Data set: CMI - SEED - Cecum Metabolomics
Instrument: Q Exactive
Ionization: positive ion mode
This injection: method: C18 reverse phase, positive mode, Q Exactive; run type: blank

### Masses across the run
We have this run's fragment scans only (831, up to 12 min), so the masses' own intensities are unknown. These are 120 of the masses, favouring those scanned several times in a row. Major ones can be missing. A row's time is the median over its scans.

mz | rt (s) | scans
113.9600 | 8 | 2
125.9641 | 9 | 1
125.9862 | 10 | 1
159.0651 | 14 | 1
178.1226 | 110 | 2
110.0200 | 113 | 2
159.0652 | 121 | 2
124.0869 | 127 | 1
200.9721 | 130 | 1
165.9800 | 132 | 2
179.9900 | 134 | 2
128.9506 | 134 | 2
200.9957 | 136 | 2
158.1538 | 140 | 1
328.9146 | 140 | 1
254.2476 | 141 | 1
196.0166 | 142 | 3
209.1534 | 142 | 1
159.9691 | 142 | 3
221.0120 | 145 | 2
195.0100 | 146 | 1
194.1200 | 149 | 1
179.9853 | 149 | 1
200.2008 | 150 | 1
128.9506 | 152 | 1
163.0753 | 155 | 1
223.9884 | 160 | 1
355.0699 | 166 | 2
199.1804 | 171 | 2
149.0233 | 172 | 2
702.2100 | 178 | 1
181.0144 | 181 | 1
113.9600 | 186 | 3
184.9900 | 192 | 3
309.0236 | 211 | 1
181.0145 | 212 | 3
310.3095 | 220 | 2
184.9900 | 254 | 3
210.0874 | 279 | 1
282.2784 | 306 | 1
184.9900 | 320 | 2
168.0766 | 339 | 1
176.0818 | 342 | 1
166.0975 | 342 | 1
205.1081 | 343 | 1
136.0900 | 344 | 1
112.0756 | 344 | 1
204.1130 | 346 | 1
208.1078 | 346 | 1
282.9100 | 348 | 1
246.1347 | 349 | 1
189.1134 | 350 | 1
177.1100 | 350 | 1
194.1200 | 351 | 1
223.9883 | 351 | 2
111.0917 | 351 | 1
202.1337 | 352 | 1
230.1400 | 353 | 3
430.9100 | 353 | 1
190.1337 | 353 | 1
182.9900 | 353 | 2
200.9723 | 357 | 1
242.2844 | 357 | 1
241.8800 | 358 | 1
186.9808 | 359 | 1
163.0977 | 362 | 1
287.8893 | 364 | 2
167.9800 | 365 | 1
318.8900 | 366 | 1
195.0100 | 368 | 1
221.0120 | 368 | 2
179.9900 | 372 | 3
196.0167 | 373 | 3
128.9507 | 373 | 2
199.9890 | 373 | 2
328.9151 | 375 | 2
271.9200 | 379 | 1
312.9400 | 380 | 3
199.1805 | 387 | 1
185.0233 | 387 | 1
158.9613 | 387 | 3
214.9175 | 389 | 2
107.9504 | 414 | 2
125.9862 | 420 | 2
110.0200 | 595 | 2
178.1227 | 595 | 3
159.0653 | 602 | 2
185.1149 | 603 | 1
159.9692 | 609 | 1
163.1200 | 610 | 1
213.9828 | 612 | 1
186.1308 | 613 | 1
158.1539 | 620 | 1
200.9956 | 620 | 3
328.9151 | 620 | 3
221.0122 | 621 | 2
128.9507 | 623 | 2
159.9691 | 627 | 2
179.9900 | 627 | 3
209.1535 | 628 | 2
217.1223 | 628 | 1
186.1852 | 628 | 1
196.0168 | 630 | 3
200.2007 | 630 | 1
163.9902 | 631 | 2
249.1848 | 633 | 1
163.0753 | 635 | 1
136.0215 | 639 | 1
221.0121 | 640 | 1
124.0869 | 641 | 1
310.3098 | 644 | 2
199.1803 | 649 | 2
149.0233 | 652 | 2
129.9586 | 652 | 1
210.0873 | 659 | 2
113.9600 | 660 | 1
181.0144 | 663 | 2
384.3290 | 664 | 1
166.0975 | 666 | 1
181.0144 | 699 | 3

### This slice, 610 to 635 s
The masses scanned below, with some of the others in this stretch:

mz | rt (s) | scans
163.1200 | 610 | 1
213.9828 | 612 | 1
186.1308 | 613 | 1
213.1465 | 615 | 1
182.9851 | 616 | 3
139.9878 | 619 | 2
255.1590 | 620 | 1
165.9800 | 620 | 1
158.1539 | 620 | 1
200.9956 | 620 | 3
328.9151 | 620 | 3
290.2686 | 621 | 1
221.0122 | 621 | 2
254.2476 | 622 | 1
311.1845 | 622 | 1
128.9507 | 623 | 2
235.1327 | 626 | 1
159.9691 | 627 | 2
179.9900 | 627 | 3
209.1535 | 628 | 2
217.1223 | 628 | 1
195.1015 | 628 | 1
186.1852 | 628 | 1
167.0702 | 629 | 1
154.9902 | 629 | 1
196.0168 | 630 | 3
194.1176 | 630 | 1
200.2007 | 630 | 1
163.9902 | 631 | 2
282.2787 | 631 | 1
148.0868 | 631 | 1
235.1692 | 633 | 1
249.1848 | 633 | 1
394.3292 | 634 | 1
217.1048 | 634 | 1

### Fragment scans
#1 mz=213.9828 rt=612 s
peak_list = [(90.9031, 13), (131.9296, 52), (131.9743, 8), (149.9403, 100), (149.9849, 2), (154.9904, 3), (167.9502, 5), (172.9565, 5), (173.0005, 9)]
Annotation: Reads as inorganic or metal-containing ion.

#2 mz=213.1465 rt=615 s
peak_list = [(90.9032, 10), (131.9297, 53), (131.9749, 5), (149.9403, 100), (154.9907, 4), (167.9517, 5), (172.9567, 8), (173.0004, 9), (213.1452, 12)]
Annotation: Reads as inorganic or metal-containing ion.

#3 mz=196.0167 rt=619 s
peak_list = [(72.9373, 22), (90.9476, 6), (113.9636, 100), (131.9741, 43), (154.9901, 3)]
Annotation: Reads as inorganic or metal-containing ion.

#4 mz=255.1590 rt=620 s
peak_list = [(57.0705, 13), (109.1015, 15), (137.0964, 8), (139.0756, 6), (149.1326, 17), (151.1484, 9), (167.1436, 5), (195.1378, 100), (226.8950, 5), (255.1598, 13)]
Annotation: Ion C14H23O4+, likely [M+H]+ of C14H22O4; structure open.
Peaks:
255.1598: precursor
195.1378: C12H19O2+ (C2H4O2 lost)
167.1436: C11H19O+ (C3H4O3 lost)
151.1484: C11H19+
149.1326: C11H17+
139.0756: C8H11O2+
137.0964: C9H13O+
109.1015: C8H13+
57.0705: C4H9+

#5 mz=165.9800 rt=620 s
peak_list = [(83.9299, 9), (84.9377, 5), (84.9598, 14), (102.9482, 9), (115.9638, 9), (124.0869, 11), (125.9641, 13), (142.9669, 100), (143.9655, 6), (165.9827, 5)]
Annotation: Reads as inorganic or metal-containing ion.

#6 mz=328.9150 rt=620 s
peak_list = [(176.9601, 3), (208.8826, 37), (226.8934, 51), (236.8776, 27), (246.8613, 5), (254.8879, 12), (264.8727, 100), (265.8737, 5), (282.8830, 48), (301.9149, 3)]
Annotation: Reads as inorganic or metal-containing ion.

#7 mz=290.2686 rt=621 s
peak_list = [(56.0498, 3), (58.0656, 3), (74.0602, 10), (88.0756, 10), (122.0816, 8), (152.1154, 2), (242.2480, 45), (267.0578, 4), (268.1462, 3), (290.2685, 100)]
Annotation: Tentatively N,N-bis(2-hydroxyethyl)dodecan-1-amine oxide, CCCCCCCCCCCC[N+]([O-])(CCO)CCO or a related isomer (C16H35NO3, [M+H]+). Class: Organonitrogen compounds.
Peaks:
290.2685: precursor
242.2480: C15H32NO+ (CH4O2 lost)
122.0816: C4H12NO3+
88.0756: C4H10NO+
74.0602: C3H8NO+
58.0656: C3H8N+
56.0498: C3H6N+
Candidates for C16H35NO3 [M+H]+, with the chance of each:
N,N-bis(2-hydroxyethyl)dodecan-1-amine oxide, CCCCCCCCCCCC[N+]([O-])(CCO)CCO, p=0.33
none of these, p=0.67

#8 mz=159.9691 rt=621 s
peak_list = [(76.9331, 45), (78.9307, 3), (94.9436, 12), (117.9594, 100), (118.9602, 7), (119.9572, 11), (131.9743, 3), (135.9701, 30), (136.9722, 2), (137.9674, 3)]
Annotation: Reads as inorganic or metal-containing ion.

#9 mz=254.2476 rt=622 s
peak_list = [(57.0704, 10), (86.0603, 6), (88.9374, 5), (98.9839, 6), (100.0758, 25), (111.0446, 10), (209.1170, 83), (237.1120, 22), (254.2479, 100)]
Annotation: Ion formula probably C16H32NO+.

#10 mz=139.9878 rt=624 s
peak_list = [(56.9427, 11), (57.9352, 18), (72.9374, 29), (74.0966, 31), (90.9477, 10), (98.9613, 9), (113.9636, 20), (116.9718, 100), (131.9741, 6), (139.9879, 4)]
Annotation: Reads as inorganic or metal-containing ion.

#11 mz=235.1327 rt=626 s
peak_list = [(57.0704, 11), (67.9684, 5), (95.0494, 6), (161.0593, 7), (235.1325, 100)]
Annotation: Ion C14H19O3+, likely [M+H]+ of C14H18O3; structure open.
Peaks:
235.1325: precursor
161.0593: C10H9O2+ (C4H10O lost)
95.0494: C6H7O+
57.0704: C4H9+
Candidates for C14H18O3 [M+H]+, with the chance of each:
3-(3-tert-butyl-4-hydroxy-5-methylphenyl)prop-2-enoic acid, Cc1cc(C=CC(=O)O)cc(C(C)(C)C)c1O, p=0.07
[4-(2-oxopropyl)phenyl] 3-methylbutanoate, CC(=O)Cc1ccc(OC(=O)CC(C)C)cc1, p=0.04
none of these, p=0.89

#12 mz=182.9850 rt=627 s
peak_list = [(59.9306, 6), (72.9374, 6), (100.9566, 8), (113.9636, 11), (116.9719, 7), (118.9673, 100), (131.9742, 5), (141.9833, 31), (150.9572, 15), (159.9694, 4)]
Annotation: Reads as inorganic or metal-containing ion.

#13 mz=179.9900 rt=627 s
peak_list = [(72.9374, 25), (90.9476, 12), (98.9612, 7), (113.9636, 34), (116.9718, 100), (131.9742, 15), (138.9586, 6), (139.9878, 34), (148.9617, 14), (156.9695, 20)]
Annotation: Reads as inorganic or metal-containing ion.

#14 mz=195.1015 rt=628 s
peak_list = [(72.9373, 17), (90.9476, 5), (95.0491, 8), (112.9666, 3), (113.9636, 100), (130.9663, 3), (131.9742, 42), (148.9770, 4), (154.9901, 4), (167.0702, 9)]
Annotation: Ion formula probably C11H15O3+. Some main peaks are unassigned, so the spectrum may be mixed.

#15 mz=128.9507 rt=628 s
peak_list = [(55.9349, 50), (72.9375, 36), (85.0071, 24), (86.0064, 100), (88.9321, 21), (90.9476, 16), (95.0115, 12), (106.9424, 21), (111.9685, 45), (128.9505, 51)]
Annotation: Reads as inorganic or metal-containing ion.

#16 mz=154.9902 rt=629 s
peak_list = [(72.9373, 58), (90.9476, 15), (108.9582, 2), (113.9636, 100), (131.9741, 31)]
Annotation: Reads as inorganic or metal-containing ion.

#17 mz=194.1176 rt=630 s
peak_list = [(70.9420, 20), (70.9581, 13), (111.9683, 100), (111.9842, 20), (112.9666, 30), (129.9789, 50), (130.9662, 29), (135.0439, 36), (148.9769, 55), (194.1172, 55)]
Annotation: Ion C11H16NO2+, likely [M]+ of C11H16NO2; structure open. Some main peaks are unassigned, so the spectrum may be mixed.

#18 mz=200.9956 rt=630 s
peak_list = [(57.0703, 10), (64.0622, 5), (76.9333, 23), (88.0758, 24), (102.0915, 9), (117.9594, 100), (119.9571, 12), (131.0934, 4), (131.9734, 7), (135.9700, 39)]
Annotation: Reads as inorganic or metal-containing ion.

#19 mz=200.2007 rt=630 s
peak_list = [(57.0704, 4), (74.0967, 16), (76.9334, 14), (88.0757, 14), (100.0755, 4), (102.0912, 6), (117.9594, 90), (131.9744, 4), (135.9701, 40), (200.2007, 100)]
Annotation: Ion C12H26NO+, likely [M+H]+ of C12H25NO; structure open. Some main peaks are unassigned, so the spectrum may be mixed.

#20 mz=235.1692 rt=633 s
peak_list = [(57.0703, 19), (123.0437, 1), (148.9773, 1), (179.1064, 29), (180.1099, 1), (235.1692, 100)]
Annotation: Tentatively 3,5-Ditert-butyl-4-hydroxybenzaldehyde, CC(C)(C)c1cc(C=O)cc(C(C)(C)C)c1O (C15H22O2, [M+H]+).
Peaks:
235.1692: precursor
179.1064: C11H15O2+ (C4H8 lost)
57.0703: C4H9+
Candidates for C15H22O2 [M+H]+, with the chance of each:
3,5-Ditert-butyl-4-hydroxybenzaldehyde, CC(C)(C)c1cc(C=O)cc(C(C)(C)C)c1O, p=0.51
3,5-Di-tert-butylsalicylaldehyde, CC(C)(C)c1cc(C=O)c(O)c(C(C)(C)C)c1, p=0.06
none of these, p=0.43

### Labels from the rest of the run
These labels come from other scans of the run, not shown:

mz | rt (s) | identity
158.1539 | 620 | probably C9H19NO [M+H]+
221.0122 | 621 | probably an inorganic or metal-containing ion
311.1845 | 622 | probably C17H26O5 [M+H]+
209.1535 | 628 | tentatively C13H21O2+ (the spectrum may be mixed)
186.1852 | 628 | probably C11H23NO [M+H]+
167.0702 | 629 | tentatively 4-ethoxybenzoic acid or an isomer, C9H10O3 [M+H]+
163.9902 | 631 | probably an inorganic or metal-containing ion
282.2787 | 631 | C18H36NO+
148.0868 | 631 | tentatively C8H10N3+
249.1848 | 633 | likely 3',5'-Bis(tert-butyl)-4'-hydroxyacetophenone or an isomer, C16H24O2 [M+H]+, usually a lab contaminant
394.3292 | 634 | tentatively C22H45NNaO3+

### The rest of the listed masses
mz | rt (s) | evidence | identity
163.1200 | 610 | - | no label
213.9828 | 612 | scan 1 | probably an inorganic or metal-containing ion
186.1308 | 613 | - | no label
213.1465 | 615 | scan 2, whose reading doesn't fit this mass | no label
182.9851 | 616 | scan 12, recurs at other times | probably an inorganic or metal-containing ion (perhaps background, or a peak's tail)
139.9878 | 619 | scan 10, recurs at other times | probably an inorganic or metal-containing ion (perhaps background, or a peak's tail)
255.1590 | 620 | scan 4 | probably C14H22O4 [M+H]+
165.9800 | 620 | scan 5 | probably an inorganic or metal-containing ion
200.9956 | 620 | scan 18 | probably an inorganic or metal-containing ion
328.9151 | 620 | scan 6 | probably an inorganic or metal-containing ion
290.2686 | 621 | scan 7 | tentatively N,N-bis(2-hydroxyethyl)dodecan-1-amine oxide or an isomer, C16H35NO3 [M+H]+, usually a lab contaminant
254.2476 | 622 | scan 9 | tentatively C16H32NO+
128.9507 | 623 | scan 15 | probably an inorganic or metal-containing ion
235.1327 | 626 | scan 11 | probably C14H18O3 [M+H]+
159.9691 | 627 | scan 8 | probably an inorganic or metal-containing ion
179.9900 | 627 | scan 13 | probably an inorganic or metal-containing ion
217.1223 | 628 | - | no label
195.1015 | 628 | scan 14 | tentatively C11H15O3+ (the spectrum may be mixed)
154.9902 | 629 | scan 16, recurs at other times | probably an inorganic or metal-containing ion (perhaps background, or a peak's tail)
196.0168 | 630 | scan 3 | probably an inorganic or metal-containing ion
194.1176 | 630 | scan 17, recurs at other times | probably C11H16NO2 [M]+ (the spectrum may be mixed) (perhaps background, or a peak's tail)
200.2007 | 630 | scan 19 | probably C12H25NO [M+H]+ (the spectrum may be mixed)
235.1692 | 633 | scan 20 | tentatively 3,5-Ditert-butyl-4-hydroxybenzaldehyde, C15H22O2 [M+H]+, usually a lab contaminant
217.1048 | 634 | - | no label